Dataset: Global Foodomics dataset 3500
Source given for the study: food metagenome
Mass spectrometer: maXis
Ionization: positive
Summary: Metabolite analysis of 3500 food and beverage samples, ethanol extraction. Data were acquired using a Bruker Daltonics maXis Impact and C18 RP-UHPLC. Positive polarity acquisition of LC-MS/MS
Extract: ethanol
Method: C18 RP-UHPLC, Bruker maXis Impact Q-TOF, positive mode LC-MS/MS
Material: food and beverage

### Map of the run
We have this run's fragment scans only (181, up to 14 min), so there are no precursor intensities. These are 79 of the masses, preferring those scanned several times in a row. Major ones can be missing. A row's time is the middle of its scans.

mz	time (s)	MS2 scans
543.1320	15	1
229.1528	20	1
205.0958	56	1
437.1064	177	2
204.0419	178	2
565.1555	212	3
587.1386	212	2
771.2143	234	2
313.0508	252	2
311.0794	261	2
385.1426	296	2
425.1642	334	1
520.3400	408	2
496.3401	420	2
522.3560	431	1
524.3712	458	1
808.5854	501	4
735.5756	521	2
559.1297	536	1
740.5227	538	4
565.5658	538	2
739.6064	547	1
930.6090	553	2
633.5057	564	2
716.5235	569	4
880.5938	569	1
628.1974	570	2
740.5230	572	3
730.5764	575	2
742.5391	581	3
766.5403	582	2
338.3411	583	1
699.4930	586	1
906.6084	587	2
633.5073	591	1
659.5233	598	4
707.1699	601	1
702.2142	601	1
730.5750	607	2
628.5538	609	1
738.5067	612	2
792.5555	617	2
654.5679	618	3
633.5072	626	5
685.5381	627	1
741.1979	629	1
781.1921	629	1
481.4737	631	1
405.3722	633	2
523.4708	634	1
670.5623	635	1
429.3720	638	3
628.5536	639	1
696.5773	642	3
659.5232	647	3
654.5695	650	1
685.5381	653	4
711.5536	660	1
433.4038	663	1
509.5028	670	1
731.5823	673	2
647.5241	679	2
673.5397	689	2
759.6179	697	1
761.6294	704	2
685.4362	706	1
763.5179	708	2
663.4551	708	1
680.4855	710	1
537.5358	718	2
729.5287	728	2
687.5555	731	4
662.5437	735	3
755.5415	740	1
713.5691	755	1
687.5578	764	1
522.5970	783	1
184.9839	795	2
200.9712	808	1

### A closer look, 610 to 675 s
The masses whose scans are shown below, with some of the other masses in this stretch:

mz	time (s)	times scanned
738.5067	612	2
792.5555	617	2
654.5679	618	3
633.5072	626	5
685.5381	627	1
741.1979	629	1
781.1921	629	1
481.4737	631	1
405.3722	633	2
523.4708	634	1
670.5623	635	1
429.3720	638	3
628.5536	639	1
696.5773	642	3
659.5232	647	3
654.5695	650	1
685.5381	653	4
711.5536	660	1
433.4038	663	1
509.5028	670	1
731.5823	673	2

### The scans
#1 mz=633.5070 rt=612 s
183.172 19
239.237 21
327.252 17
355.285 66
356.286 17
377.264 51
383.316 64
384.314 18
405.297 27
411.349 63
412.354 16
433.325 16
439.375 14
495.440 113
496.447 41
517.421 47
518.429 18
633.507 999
Likely formula C37H70O6 ([M+Na]+, ion C37H70NaO6+). Likely class: Glycerolipids.
Peak formulas, by exact mass:
  633.507 C37H70NaO6+ precursor
  517.421 C31H58NaO4+ loss of C6H12O2
  495.440 C31H59O4+ loss of C6H11NaO2
  433.325 C25H46NaO4+
  405.297 C23H42NaO4+
  377.264 C21H38NaO4+
  327.252 C19H35O4+
  239.237 C16H31O+
  183.172 C12H23O+

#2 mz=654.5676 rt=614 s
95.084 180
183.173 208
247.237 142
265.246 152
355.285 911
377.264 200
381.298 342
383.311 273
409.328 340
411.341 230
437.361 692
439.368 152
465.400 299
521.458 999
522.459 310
Ion formula C39H76NO6+; adduct and structure open.
Peak formulas, by exact mass:
  437.361 C27H49O4+
  411.341 C25H47O4+
  409.328 C25H45O4+
  383.311 C23H43O4+
  381.298 C23H41O4+
  183.173 C12H23O+
  95.084 C7H11+

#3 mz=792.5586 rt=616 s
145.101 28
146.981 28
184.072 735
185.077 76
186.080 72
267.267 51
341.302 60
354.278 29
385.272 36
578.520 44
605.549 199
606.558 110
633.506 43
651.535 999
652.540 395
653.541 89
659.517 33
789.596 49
Ion formula C45H79NO8P+; adduct and structure open. Likely class: Glycerophospholipids.
Peak formulas, by exact mass:
  651.535 C43H71O4+ loss of C2H8NO4P
  605.549 C39H73O4+ loss of C6H6NO4P
  341.302 C21H41O3+
  267.267 C18H35O+
  184.072 C5H15NO4P+

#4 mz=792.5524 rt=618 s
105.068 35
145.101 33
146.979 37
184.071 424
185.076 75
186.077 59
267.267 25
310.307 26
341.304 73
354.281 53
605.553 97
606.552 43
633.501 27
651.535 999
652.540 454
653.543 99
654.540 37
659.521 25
Ion formula C45H79NO8P+; adduct and structure open.

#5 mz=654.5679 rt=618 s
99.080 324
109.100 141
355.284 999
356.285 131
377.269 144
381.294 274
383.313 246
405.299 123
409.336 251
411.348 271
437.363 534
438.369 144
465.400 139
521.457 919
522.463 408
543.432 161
Ion formula C39H76NO6+; adduct and structure open.
Peak formulas, by exact mass:
  383.313 C23H43O4+
  381.294 C23H41O4+
  109.100 C8H13+
  99.080 C6H11O+

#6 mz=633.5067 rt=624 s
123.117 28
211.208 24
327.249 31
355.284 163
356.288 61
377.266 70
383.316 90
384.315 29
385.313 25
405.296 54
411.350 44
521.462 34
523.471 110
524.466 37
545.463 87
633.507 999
Likely formula C37H70O6 ([M+Na]+, ion C37H70NaO6+).
Peak formulas, by exact mass:
  633.507 C37H70NaO6+ precursor
  523.471 C33H63O4+ loss of C4H7NaO2
  405.296 C23H42NaO4+
  383.316 C23H43O4+
  377.266 C21H38NaO4+
  355.284 C21H39O4+

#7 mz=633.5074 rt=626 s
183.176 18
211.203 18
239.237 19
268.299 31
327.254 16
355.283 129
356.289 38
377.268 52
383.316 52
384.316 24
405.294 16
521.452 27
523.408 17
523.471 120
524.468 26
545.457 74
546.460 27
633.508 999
Likely formula C37H70O6 ([M+Na]+, ion C37H70NaO6+).
Peak formulas, by exact mass:
  633.508 C37H70NaO6+ precursor
  545.457 C35H61O4+
  523.471 C33H63O4+ loss of C4H7NaO2
  405.294 C23H42NaO4+
  383.316 C23H43O4+
  355.283 C21H39O4+
  211.203 C14H27O+

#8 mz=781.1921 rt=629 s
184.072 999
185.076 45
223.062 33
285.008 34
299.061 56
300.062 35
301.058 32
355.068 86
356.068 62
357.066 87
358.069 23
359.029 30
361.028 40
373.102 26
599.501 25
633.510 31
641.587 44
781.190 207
Reads as siloxane background ion. This scan alone may not settle the call.

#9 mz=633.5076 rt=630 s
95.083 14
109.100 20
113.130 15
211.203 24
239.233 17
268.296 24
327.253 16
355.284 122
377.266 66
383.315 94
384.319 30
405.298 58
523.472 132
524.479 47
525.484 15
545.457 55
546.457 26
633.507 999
Likely formula C37H70O6 ([M+Na]+, ion C37H70NaO6+).
Peak formulas, by exact mass:
  633.507 C37H70NaO6+ precursor
  545.457 C35H61O4+
  523.472 C33H63O4+ loss of C4H7NaO2
  383.315 C23H43O4+
  377.266 C21H38NaO4+
  355.284 C21H39O4+
  327.253 C19H35O4+
  239.233 C16H31O+
  211.203 C14H27O+
  109.100 C8H13+

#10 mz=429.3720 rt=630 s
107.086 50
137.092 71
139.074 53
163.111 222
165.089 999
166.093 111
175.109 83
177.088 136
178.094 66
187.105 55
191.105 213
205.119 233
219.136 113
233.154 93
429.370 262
Ion formula C29H49O2+; adduct and structure open.
Peak formulas, by exact mass:
  429.370 C29H49O2+ precursor
  219.136 C14H19O2+
  191.105 C12H15O2+
  175.109 C12H15O+
  165.089 C10H13O2+
  163.111 C11H15O+
  139.074 C8H11O2+
Ranked candidates for C29H48O2 [M+H]+:
  Cc1c(C)c2c(c(C)c1O)CCC(C)(C=CCC(C)CCCC(C)CCCC(C)C)O2: 0.26
  something else: 0.74

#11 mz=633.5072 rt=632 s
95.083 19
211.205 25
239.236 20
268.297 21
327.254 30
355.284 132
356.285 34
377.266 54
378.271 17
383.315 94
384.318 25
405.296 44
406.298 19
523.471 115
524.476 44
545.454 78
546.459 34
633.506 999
Likely formula C37H70O6 ([M+Na]+, ion C37H70NaO6+). Likely class: Glycerolipids.
Peak formulas, by exact mass:
  633.506 C37H70NaO6+ precursor
  523.471 C33H63O4+ loss of C4H7NaO2
  405.296 C23H42NaO4+
  383.315 C23H43O4+
  377.266 C21H38NaO4+
  355.284 C21H39O4+
  239.236 C16H31O+
  211.205 C14H27O+

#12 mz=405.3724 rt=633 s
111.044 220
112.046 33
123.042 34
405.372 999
[M+H]+ of C27H48O2; a weak lead is 5-henicosylbenzene-1,3-diol, CCCCCCCCCCCCCCCCCCCCCc1cc(O)cc(O)c1 or something close to it.
Peak formulas, by exact mass:
  405.372 C27H49O2+ precursor
  123.042 C7H7O2+
  111.044 C6H7O2+

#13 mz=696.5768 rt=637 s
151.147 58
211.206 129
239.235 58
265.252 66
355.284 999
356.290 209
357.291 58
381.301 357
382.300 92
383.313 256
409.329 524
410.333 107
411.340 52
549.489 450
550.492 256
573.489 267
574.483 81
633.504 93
Ion formula C41H78NO7+; adduct and structure open.
Peak formulas, by exact mass:
  633.504 C39H69O6+
  550.492 C38H64NO+
  411.340 C25H47O4+
  409.329 C25H45O4+
  383.313 C23H43O4+
  265.252 C18H33O+
  239.235 C16H31O+
  211.206 C14H27O+
  151.147 C11H19+

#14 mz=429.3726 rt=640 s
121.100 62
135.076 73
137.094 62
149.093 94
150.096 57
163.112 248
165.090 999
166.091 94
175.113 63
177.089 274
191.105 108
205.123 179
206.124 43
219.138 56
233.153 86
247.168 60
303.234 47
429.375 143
Ion formula C29H49O2+; adduct and structure open. Likely class: Prenol lipids.
Peak formulas, by exact mass:
  247.168 C16H23O2+ loss of C13H26
  233.153 C15H21O2+ loss of C14H28
  219.138 C14H19O2+
  205.123 C13H17O2+
  191.105 C12H15O2+
  177.089 C11H13O2+
  165.090 C10H13O2+
  163.112 C11H15O+
  137.094 C9H13O+
  121.100 C9H13+
Ranked candidates for C29H48O2 [M+H]+:
  Cc1c(C)c2c(c(C)c1O)CCC(C)(C=CCC(C)CCCC(C)CCCC(C)C)O2: 0.26
  something else: 0.74

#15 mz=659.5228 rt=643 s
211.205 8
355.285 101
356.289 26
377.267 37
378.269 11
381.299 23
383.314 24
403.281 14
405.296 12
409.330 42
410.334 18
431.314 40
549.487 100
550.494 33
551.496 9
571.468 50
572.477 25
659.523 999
Ion formula C39H72NaO6+; adduct and structure open.
Peak formulas, by exact mass:
  659.523 C39H72NaO6+ precursor
  549.487 C35H65O4+ loss of C4H7NaO2
  409.330 C25H45O4+
  403.281 C23H40NaO4+
  383.314 C23H43O4+
  381.299 C23H41O4+
  377.267 C23H37O4+
  211.205 C14H27O+

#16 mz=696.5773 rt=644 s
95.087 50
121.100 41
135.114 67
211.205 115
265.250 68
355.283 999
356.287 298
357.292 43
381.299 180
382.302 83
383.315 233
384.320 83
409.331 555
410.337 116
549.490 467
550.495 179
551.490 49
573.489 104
Ion formula C41H78NO7+; adduct and structure open.
Peak formulas, by exact mass:
  409.331 C25H45O4+
  383.315 C23H43O4+
  381.299 C23H41O4+
  355.283 C21H39O4+
  265.250 C18H33O+
  211.205 C14H27O+
  135.114 C10H15+
  121.100 C9H13+

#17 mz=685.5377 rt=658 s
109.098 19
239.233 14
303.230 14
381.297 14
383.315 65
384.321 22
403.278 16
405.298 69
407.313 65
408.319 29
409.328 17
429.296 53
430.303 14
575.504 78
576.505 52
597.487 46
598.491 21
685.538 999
Ion formula C41H74NaO6+; adduct and structure open. Likely class: Glycerolipids.
Peak formulas, by exact mass:
  685.538 C41H74NaO6+ precursor
  597.487 C39H65O4+
  429.296 C25H42NaO4+
  405.298 C25H41O4+
  383.315 C23H43O4+
  303.230 C20H31O2+
  239.233 C16H31O+

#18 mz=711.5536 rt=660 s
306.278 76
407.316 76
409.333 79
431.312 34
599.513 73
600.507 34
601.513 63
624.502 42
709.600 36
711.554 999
Best ion formula, uncertain: C43H76NaO6+.
Peak formulas, by exact mass:
  711.554 C43H76NaO6+ precursor
  407.316 C25H43O4+

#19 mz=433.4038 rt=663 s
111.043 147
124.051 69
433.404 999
[M+H]+ of C29H52O2; a weak lead is 5-Tricosyl-1,3-benzenediol, CCCCCCCCCCCCCCCCCCCCCCCc1cc(O)cc(O)c1 or something close to it. Likely class: Phenols. This scan alone may not settle the call.
Peak formulas, by exact mass:
  433.404 C29H53O2+ precursor
  111.043 C6H7O2+

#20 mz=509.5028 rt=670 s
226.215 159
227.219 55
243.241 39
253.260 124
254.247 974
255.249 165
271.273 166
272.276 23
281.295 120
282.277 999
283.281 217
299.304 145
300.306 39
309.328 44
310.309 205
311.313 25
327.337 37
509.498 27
[M+H]+ of C32H64N2O2; a weak lead is N-[2-(tetradecanoylamino)ethyl]hexadecanamide, CCCCCCCCCCCCCCCC(=O)NCCNC(=O)CCCCCCCCCCCCC or something close to it. Likely class: Fatty Acyls.
Peak formulas, by exact mass:
  509.498 C32H65N2O2+ precursor
  310.309 C20H40NO+ loss of C12H25NO
  299.304 C18H39N2O+
  282.277 C18H36NO+
  281.295 C18H37N2+
  271.273 C16H35N2O+
  254.247 C16H32NO+
  253.260 C16H33N2+
  226.215 C14H28NO+

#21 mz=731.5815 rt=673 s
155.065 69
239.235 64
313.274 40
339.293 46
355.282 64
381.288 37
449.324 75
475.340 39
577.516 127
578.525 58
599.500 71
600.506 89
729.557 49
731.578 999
Best ion formula, uncertain: C43H80NaO7+.
Peak formulas, by exact mass:
  731.578 C43H80NaO7+ precursor
  599.500 C37H68NaO4+ loss of C6H12O3
  475.340 C27H48NaO5+
  449.324 C27H45O5+
  313.274 C19H37O3+
  239.235 C16H31O+

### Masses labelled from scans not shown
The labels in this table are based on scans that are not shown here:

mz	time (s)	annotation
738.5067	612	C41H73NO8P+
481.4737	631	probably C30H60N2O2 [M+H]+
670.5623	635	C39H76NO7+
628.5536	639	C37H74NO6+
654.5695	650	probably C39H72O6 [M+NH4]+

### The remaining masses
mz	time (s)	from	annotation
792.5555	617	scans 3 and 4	C45H79NO8P+
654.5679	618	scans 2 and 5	C39H76NO6+
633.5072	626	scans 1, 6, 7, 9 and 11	probably C37H70O6 [M+Na]+
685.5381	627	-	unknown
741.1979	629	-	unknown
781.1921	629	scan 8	probably a siloxane background ion
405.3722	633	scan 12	tentatively 5-henicosylbenzene-1,3-diol or an isomer, C27H48O2 [M+H]+
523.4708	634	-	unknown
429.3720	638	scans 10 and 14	C29H49O2+
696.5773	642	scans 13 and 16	C41H78NO7+
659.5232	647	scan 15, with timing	probably [M+Na]+ of the molecule that gives 654.5695 (C39H72O6)
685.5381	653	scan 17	C41H74NaO6+
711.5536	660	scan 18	tentatively C43H76NaO6+
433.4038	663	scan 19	tentatively 5-Tricosyl-1,3-benzenediol or an isomer, C29H52O2 [M+H]+
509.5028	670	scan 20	tentatively N-[2-(tetradecanoylamino)ethyl]hexadecanamide or an isomer, C32H64N2O2 [M+H]+, usually a lab contaminant
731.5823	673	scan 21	tentatively C43H80NaO7+

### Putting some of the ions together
- At 650 s, 2 masses probably come from one molecule, C39H72O6: 654.5695 [M+NH4]+ and 659.5232 [M+Na]+.